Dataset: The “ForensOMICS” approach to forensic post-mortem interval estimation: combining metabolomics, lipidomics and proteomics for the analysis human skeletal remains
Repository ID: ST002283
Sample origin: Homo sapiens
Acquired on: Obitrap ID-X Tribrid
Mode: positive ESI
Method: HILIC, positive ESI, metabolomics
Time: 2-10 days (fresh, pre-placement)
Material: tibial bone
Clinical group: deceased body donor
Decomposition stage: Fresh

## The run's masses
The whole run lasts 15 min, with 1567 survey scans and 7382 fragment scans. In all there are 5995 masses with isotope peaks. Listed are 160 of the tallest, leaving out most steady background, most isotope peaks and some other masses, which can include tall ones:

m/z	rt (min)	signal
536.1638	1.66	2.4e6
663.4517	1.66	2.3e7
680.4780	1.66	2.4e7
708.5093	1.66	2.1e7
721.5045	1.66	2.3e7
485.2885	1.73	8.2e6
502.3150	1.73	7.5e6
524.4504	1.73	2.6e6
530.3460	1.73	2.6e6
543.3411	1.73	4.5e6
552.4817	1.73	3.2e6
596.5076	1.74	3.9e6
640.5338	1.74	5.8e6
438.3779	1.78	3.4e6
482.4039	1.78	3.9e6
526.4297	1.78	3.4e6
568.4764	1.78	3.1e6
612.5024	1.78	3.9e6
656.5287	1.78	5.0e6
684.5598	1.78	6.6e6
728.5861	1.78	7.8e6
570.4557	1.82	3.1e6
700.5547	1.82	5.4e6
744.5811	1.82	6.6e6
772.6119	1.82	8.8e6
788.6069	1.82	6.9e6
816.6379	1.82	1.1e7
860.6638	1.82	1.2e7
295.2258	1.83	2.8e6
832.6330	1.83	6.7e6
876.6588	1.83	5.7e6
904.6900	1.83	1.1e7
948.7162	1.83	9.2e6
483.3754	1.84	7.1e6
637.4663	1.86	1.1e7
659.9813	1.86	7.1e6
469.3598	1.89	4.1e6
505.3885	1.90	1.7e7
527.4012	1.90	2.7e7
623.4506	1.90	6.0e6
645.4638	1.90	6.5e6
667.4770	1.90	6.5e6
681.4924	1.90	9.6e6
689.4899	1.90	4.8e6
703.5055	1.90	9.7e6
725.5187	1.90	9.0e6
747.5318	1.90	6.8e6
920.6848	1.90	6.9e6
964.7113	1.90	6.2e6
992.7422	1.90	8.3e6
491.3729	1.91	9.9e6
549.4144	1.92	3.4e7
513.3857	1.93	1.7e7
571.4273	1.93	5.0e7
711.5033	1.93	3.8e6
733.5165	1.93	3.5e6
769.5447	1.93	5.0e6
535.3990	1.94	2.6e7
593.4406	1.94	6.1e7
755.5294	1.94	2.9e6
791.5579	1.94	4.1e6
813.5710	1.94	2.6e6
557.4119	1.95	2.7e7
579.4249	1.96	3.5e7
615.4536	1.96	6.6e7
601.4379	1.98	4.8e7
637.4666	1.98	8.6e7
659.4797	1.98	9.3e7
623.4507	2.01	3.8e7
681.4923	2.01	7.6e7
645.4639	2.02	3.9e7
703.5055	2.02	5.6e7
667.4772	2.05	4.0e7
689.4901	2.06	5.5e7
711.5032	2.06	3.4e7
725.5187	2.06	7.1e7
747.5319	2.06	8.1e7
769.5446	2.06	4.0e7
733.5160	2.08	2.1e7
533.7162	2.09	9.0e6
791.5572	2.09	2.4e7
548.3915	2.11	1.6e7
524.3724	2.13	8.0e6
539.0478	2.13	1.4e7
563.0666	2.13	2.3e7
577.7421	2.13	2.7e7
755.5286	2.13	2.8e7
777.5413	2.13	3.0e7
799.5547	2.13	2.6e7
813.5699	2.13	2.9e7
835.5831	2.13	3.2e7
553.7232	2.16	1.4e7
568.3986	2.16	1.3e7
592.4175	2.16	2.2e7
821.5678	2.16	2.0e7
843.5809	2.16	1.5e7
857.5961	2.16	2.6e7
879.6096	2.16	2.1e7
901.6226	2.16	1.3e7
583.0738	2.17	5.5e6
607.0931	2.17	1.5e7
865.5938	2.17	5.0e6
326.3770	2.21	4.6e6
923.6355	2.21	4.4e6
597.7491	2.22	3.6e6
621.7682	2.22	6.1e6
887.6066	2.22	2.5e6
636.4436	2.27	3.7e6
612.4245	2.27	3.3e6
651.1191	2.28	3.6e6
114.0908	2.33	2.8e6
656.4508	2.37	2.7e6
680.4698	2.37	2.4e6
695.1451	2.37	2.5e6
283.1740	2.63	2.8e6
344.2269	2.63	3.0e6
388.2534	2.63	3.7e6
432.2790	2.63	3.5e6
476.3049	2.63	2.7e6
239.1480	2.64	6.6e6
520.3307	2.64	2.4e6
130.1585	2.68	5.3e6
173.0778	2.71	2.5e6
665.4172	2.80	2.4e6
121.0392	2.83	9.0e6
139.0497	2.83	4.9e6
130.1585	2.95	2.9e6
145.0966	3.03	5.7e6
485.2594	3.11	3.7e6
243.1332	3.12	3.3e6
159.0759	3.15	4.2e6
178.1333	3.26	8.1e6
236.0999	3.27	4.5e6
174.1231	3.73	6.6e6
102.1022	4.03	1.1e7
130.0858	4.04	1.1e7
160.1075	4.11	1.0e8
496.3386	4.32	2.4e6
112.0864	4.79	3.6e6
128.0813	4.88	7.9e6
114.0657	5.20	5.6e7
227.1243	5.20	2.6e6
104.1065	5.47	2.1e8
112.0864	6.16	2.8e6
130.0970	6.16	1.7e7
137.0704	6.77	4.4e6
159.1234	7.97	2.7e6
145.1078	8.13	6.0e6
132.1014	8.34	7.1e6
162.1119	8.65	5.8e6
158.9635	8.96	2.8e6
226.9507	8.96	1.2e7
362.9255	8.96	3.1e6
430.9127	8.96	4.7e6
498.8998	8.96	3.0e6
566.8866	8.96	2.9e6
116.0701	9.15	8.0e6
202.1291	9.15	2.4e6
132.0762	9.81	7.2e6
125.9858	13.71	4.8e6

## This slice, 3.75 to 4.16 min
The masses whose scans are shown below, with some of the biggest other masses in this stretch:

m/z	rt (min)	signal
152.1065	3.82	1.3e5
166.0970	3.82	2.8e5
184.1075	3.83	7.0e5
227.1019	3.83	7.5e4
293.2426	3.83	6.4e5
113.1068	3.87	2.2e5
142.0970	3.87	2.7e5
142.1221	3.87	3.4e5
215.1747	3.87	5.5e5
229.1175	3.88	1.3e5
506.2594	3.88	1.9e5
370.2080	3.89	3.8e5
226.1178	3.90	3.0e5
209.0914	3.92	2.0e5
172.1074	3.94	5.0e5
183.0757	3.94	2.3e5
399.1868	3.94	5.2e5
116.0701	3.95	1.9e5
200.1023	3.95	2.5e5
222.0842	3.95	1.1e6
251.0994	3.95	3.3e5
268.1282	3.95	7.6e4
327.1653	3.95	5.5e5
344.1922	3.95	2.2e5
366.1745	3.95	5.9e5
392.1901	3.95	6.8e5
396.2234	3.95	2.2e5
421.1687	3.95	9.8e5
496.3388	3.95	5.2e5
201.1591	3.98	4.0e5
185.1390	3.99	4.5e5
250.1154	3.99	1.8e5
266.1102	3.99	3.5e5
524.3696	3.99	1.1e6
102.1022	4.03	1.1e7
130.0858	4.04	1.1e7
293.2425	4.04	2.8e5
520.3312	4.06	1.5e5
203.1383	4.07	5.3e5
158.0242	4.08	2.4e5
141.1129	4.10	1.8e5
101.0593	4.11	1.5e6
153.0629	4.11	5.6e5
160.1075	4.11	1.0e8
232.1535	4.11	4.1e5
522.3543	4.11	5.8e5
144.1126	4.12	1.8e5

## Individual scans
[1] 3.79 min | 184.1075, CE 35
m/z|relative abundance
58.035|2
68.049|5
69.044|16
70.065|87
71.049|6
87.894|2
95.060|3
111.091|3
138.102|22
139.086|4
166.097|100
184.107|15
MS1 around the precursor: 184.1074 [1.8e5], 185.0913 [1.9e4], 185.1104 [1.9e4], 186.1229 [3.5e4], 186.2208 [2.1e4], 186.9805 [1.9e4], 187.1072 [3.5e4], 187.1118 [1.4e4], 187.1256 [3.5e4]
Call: Ion formula C8H14N3O2+; adduct and structure open. Confidence 0.99.
Annotated peaks:
  184.107: C8H14N3O2+ precursor
  166.097: C8H12N3O+ (loss of H2O)
  139.086: C7H11N2O+ (loss of CH3NO)
  138.102: C7H12N3+ (loss of CH2O2)
  71.049: C4H7O+ (loss of C4H7N3O)
  70.065: C4H8N+ (loss of C4H6N2O2)
  69.044: C3H5N2+ (loss of C5H9NO2)
  68.049: C4H6N+ (loss of C4H8N2O2)

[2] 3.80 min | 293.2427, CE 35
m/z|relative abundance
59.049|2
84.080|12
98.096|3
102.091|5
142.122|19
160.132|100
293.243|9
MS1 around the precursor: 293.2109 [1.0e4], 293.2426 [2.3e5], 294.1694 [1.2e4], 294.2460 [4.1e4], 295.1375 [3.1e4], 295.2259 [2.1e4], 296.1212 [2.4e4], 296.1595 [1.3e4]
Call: C14H32N2O4, seen as [M+H]+. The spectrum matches Edetol, C(C)(O)CN(CCN(CC(C)O)CC(C)O)CC(C)O (MSI level 2).
Annotated peaks:
  293.243: C14H33N2O4+ precursor
  160.132: C8H18NO2+ (loss of C6H15NO2)
  142.122: C8H16NO+
  102.091: C5H12NO+ (loss of C9H21NO3)
  84.080: C5H10N+
  59.049: C3H7O+

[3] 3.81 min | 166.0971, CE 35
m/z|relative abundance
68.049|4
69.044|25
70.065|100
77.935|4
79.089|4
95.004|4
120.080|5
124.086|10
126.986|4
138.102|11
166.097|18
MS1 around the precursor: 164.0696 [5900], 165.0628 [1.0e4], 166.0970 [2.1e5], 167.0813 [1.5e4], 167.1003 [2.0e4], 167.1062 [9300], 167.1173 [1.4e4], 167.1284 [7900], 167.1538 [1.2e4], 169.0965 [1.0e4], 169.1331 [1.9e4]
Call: Comes out with scan 1, whose fragments include this mass, so it may be a piece formed before the scan. From this scan alone: Ion formula C8H12N3O+; adduct and structure open. Confidence 0.99.
Annotated peaks:
  166.097: C8H12N3O+ precursor
  138.102: C7H12N3+ (loss of CO)
  124.086: C6H10N3+ (loss of C2H2O)
  70.065: C4H8N+ (loss of C4H4N2O)
  69.044: C3H5N2+ (loss of C5H7NO)

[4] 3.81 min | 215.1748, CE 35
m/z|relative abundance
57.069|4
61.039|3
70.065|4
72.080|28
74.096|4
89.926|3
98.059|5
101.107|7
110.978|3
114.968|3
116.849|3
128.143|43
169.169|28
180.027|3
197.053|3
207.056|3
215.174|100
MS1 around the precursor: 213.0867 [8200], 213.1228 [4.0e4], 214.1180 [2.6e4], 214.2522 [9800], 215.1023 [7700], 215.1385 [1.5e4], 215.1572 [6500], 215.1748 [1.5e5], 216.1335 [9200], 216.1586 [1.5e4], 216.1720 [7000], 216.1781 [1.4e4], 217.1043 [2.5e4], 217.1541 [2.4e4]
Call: Likely formula C11H22N2O2 ([M+H]+, ion C11H23N2O2+). Confidence 0.92.
Annotated peaks:
  215.174: C11H23N2O2+ precursor
  169.169: C10H21N2+ (loss of CH2O2)
  128.143: C8H18N+ (loss of C3H5NO2)
  101.107: C5H13N2+ (loss of C6H10O2)
  98.059: C5H8NO+ (loss of C6H15NO)
  74.096: C4H12N+ (loss of C7H11NO2)
  72.080: C4H10N+ (loss of C7H13NO2)
  70.065: C4H8N+ (loss of C7H15NO2)
  57.069: C4H9+ (loss of C7H14N2O2)
Possible structures for C11H22N2O2 [M+H]+ (probability):
  0.18 CCCCN(CCCC)N=C(C)C(=O)O (in silico)
  0.05 2-[(dibutylamino)methylideneamino]acetic acid, CCCCN(C=NCC(=O)O)CCCC
  0.05 2-(octylhydrazinylidene)propanoic acid, CCCCCCCCNN=C(C)C(=O)O
  0.04 2-(2-ethylhexylhydrazinylidene)propanoic acid, CCCCC(CC)CNN=C(C)C(=O)O
  0.68 other

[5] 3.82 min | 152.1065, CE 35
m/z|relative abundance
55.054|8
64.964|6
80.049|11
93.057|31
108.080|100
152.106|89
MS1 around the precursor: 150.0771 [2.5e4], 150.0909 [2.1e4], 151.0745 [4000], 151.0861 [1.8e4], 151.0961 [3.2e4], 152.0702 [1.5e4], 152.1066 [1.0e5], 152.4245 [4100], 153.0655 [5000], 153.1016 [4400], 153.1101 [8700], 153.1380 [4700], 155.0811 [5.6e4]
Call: Likely formula C9H13NO ([M+H]+, ion C9H14NO+). Confidence 0.87.
Annotated peaks:
  152.106: C9H14NO+ precursor
  108.080: C7H10N+ (loss of C2H4O)
  93.057: C6H7N+•
  80.049: C5H6N+ (loss of C4H8O)
  55.054: C4H7+ (loss of C5H7NO)

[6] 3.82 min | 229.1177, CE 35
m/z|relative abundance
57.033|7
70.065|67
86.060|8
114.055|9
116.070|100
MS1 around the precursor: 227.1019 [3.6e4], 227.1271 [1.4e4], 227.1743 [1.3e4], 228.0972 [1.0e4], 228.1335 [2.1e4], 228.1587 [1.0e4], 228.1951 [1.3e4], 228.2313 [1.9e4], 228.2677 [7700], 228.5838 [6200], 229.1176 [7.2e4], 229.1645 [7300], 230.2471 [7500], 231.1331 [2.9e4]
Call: Likely formula C10H16N2O4 ([M+H]+, ion C10H17N2O4+). Confidence 1.00. Likely class: Carboxylic acids and derivatives.
Annotated peaks:
  116.070: C5H10NO2+ (loss of C5H7NO2)
  114.055: C5H8NO2+ (loss of C5H9NO2)
  86.060: C4H8NO+ (loss of C6H9NO3)
  70.065: C4H8N+ (loss of C6H9NO4)
  57.033: C3H5O+ (loss of C7H12N2O3)
Possible structures for C10H16N2O4 [M+H]+ (probability):
  0.22 1-[2-(propanoylamino)acetyl]pyrrolidine-2-carboxylic acid, CCC(=O)NCC(=O)N1CCCC1C(=O)O (in silico)
  0.78 other

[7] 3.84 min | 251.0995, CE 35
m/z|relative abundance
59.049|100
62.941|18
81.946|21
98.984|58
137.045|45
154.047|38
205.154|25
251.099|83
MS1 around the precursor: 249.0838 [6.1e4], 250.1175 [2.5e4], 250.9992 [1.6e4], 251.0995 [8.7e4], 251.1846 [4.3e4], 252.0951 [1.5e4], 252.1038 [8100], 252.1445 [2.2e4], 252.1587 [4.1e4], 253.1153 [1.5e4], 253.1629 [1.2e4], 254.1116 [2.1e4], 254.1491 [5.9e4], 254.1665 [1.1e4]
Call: Likely formula C10H16N2O4 ([M+Na]+, ion C10H16N2NaO4+). Confidence 0.93. Likely class: Carboxylic acids and derivatives. Another ion of the same compound would help confirm this.
Annotated peaks:
  251.099: C10H16N2NaO4+ precursor
  154.047: C5H9NNaO3+ (loss of C5H7NO)
  59.049: C3H7O+ (loss of C7H9N2NaO3)

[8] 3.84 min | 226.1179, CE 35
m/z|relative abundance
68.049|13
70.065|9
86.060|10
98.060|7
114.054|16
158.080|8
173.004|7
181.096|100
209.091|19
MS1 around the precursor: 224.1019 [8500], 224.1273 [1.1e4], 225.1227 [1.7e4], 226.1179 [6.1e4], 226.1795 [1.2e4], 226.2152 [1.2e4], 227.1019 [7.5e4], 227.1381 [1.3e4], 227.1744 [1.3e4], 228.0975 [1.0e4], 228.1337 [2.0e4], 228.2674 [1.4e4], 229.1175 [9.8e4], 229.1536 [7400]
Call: Ion formula C10H16N3O3+; adduct and structure open. Confidence 1.00.
Annotated peaks:
  209.091: C10H13N2O3+ (loss of NH3)
  181.096: C9H13N2O2+ (loss of CH3NO)
  158.080: C7H12NO3+ (loss of C3H4N2)
  114.054: C5H8NO2+ (loss of C5H8N2O)
  98.060: C5H8NO+ (loss of C5H8N2O2)
  86.060: C4H8NO+ (loss of C6H8N2O2)
  70.065: C4H8N+ (loss of C6H8N2O3)
  68.049: C4H6N+ (loss of C6H10N2O3)

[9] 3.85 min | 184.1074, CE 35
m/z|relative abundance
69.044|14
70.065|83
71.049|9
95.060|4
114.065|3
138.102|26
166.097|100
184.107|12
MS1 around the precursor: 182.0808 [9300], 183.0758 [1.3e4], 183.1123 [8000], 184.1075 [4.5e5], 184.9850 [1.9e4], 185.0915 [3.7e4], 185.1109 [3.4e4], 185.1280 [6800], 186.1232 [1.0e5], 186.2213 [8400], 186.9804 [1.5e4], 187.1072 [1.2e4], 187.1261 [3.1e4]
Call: Ion formula C8H14N3O2+; adduct and structure open. Confidence 1.00.
Annotated peaks:
  184.107: C8H14N3O2+ precursor
  166.097: C8H12N3O+ (loss of H2O)
  138.102: C7H12N3+ (loss of CH2O2)
  71.049: C4H7O+ (loss of C4H7N3O)
  70.065: C4H8N+ (loss of C4H6N2O2)
  69.044: C3H5N2+ (loss of C5H9NO2)

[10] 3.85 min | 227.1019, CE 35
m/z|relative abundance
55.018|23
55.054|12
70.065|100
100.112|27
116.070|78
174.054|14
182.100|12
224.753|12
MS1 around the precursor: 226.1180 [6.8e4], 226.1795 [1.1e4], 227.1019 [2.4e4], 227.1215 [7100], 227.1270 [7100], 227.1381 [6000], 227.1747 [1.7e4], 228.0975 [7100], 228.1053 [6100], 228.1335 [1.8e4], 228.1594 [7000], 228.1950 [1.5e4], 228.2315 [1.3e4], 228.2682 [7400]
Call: Likely formula C10H14N2O4 ([M+H]+, ion C10H15N2O4+). Confidence 0.93. Likely class: Carboxylic acids and derivatives.
Annotated peaks:
  174.054: C10H8NO2+ (loss of 2 H2O + NH3)
  116.070: C5H10NO2+ (loss of C5H5NO2)
  70.065: C4H8N+ (loss of C6H7NO4)
  55.054: C4H7+ (loss of C6H8N2O4)
  55.018: C3H3O+ (loss of C7H12N2O3)
Possible structures for C10H14N2O4 [M+H]+ (probability):
  0.16 C=CC(=O)NCC(=O)N1CCCC1C(=O)O (in silico)
  0.06 CC1NC(C(=O)N2CCCC2C(=O)O)=CO1
  0.78 other

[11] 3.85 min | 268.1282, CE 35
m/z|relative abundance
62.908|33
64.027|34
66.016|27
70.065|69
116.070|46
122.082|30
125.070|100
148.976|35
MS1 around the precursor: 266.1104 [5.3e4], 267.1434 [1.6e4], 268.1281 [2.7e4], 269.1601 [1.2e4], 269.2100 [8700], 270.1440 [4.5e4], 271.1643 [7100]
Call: Ion formula C12H18N3O4+; adduct and structure open. Another ion of the same compound would help confirm this. Confidence 0.98.
Annotated peaks:
  125.070: C6H9N2O+ (loss of C6H9NO3)
  116.070: C5H10NO2+ (loss of C7H8N2O2)
  70.065: C4H8N+ (loss of C8H10N2O4)

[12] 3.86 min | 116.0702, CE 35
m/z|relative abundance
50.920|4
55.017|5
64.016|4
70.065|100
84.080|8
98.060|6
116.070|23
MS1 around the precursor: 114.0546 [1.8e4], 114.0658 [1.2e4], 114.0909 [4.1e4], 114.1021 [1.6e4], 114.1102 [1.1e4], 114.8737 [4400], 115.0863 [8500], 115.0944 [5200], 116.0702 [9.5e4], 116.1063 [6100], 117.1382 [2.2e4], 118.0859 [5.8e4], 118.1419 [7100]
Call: Ion formula C5H10NO2+; adduct and structure open. Possibly formed in the source. Confidence 1.00.
Annotated peaks:
  116.070: C5H10NO2+ precursor
  98.060: C5H8NO+ (loss of H2O)
  70.065: C4H8N+ (loss of CH2O2)
  55.017: C3H3O+ (loss of C2H7NO)

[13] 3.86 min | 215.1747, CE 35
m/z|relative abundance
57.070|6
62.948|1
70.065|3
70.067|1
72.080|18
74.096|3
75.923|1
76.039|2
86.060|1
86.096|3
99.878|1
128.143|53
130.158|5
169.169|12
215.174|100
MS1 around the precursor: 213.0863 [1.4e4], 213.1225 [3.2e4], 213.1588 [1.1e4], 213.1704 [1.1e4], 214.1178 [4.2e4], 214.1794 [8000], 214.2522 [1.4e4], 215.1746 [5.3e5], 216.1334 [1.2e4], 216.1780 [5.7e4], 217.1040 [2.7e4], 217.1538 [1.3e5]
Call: Likely formula C11H22N2O2 ([M+H]+, ion C11H23N2O2+). Confidence 0.93.
Annotated peaks:
  215.174: C11H23N2O2+ precursor
  169.169: C10H21N2+ (loss of CH2O2)
  130.158: C8H20N+ (loss of C3H3NO2)
  128.143: C8H18N+ (loss of C3H5NO2)
  86.096: C5H12N+ (loss of C6H11NO2)
  76.039: C2H6NO2+ (loss of C9H17N)
  74.096: C4H12N+ (loss of C7H11NO2)
  72.080: C4H10N+ (loss of C7H13NO2)
  70.065: C4H8N+ (loss of C7H15NO2)
  57.070: C4H9+ (loss of C7H14N2O2)
Possible structures for C11H22N2O2 [M+H]+ (probability):
  0.18 CCCCN(CCCC)N=C(C)C(=O)O (in silico)
  0.05 2-[(dibutylamino)methylideneamino]acetic acid, CCCCN(C=NCC(=O)O)CCCC
  0.05 2-(octylhydrazinylidene)propanoic acid, CCCCCCCCNN=C(C)C(=O)O
  0.04 2-(2-ethylhexylhydrazinylidene)propanoic acid, CCCCC(CC)CNN=C(C)C(=O)O
  0.68 other

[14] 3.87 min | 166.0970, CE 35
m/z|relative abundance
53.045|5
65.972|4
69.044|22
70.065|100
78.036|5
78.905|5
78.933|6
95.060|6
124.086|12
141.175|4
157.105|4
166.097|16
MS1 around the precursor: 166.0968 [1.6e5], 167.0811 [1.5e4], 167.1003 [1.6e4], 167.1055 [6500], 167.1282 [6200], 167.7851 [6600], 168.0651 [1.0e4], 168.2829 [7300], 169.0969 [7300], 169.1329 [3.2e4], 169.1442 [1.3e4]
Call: Appears at about the same time as scan 1, whose fragments include this mass, so it may be a piece formed before the scan. Without that clue: Ion formula C8H12N3O+; adduct and structure open. Confidence 0.99.
Annotated peaks:
  166.097: C8H12N3O+ precursor
  124.086: C6H10N3+ (loss of C2H2O)
  95.060: C5H7N2+ (loss of C3H5NO)
  70.065: C4H8N+ (loss of C4H4N2O)
  69.044: C3H5N2+ (loss of C5H7NO)

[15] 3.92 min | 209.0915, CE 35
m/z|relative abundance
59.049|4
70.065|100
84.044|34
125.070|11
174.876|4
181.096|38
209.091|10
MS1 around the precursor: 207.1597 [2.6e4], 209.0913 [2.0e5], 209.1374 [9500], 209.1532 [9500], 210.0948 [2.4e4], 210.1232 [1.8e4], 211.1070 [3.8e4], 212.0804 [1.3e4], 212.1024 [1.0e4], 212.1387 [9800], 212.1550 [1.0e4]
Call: Elutes with scan 8, whose fragments include this mass, so it may be a piece broken off in the ion source. Without that clue: Ion formula C10H13N2O3+; adduct and structure open. Confidence 1.00. Likely class: Carboxylic acids and derivatives.
Annotated peaks:
  209.091: C10H13N2O3+ precursor
  181.096: C9H13N2O2+ (loss of CO)
  125.070: C6H9N2O+ (loss of C4H4O2)
  84.044: C4H6NO+ (loss of C6H7NO2)
  70.065: C4H8N+ (loss of C6H5NO3)
  59.049: C3H7O+ (loss of C7H6N2O2)

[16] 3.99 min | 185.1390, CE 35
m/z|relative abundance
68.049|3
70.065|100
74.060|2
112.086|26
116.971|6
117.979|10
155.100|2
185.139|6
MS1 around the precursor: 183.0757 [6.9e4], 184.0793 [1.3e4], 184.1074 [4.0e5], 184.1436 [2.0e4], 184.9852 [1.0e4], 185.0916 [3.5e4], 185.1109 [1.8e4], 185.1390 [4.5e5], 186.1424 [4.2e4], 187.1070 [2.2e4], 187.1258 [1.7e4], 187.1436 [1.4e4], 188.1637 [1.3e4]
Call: Ion formula C8H17N4O+; adduct and structure open. Confidence 0.97.
Annotated peaks:
  185.139: C8H17N4O+ precursor
  112.086: C5H10N3+ (loss of C3H7NO)
  70.065: C4H8N+ (loss of C4H9N3O)

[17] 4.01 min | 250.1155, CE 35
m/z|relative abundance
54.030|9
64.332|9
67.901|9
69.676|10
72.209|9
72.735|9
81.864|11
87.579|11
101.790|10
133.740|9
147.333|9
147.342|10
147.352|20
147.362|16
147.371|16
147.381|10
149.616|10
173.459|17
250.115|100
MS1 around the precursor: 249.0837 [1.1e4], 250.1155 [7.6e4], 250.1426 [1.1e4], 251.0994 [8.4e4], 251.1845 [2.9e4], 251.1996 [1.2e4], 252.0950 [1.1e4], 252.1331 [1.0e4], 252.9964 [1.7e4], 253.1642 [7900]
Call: Best ion formula, uncertain: C10H17N3NaO3+. Another ion of the same compound would help confirm this. Much of the strong signal is not assigned to this ion.

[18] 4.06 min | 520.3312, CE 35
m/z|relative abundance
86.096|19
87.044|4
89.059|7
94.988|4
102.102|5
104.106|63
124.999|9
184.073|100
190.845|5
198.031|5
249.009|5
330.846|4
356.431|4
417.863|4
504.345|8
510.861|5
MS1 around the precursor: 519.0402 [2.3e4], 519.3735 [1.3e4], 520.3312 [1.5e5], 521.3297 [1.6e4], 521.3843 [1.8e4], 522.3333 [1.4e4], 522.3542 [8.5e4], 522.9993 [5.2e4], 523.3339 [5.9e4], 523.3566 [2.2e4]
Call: Unknown.

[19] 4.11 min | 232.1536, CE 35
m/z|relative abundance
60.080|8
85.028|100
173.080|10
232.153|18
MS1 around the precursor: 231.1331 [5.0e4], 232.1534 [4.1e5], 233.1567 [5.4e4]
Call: Lipid: CAR 4:0 (C11H21NO4, [M+H]+).
Annotated peaks:
  232.153: C11H22NO4+ precursor
  173.080: C8H13O4+ (loss of C3H9N)
  85.028: C4H5O2+ (loss of C7H17NO2)
  60.080: C3H10N+ (loss of C8H12O4)

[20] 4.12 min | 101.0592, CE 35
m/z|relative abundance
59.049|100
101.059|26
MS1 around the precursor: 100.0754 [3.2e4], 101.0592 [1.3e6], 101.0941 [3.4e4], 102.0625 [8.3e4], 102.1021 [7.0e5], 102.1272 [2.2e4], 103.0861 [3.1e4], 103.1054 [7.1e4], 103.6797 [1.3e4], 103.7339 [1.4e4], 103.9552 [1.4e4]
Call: Ion formula C5H9O2+; adduct and structure open. Possibly formed in the source. Confidence 0.98.
Annotated peaks:
  101.059: C5H9O2+ precursor
  59.049: C3H7O+ (loss of C2H2O)

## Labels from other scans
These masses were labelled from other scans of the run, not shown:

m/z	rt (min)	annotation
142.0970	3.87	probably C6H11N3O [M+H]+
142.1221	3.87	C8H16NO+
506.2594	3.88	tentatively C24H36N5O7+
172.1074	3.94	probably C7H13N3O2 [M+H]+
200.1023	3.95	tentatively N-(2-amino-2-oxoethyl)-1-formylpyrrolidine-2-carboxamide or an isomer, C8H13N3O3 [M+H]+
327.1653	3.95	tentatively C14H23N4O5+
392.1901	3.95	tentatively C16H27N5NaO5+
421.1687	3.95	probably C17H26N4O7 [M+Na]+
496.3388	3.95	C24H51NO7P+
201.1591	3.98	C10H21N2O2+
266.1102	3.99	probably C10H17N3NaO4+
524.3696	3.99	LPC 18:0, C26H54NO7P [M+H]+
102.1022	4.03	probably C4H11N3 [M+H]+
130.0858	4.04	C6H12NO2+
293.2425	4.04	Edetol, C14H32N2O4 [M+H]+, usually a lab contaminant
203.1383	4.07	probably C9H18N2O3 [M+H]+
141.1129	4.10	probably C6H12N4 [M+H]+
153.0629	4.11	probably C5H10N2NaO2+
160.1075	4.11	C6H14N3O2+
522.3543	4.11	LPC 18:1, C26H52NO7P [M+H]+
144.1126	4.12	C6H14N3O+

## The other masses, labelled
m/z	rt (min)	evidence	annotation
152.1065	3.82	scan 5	probably C9H13NO [M+H]+
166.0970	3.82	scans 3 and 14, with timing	C8H12N3O+, probably an in-source fragment of the molecule that gives 184.1075 (C8H14N3O2+)
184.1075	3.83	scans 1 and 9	C8H14N3O2+
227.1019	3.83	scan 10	probably C10H14N2O4 [M+H]+
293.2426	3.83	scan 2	putatively Edetol, C14H32N2O4 [M+H]+, usually a lab contaminant
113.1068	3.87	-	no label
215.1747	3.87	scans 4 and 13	probably C11H22N2O2 [M+H]+
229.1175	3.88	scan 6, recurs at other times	probably C10H16N2O4 [M+H]+ (perhaps background, or a peak's tail)
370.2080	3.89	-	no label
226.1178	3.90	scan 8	C10H16N3O3+
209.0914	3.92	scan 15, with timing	C10H13N2O3+, probably an in-source fragment of the molecule that gives 226.1178 (C10H16N3O3+)
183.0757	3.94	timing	probably [M+H-NH3]+ of the molecule that gives 200.1023 (C8H13N3O3)
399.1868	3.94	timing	probably [M+H]+ of the molecule that gives 421.1687 (C17H26N4O7)
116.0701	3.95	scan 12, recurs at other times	C5H10NO2+ (perhaps background, or a peak's tail)
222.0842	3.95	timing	probably [M+Na]+ of the molecule that gives 200.1023 (C8H13N3O3)
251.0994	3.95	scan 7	probably C10H16N2O4 [M+Na]+
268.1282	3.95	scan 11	probably C12H18N3O4+
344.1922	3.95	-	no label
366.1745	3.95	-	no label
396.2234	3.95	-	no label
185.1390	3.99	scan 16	C8H17N4O+
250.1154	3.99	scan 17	tentatively C10H17N3NaO3+ (the spectrum may be mixed)
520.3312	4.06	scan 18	no label
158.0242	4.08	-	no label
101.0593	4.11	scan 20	probably C5H9O2+
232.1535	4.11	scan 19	CAR 4:0, C11H21NO4 [M+H]+

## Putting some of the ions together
- At 3.95 min, 3 masses probably come from one molecule, tentatively N-(2-amino-2-oxoethyl)-1-formylpyrrolidine-2-carboxamide or an isomer (C8H13N3O3): 200.1023 [M+H]+, 222.0842 [M+Na]+ and 183.0757 [M+H-NH3]+.
- At 3.95 min, 2 masses probably come from one molecule, C17H26N4O7: 421.1687 [M+Na]+ and 399.1868 [M+H]+.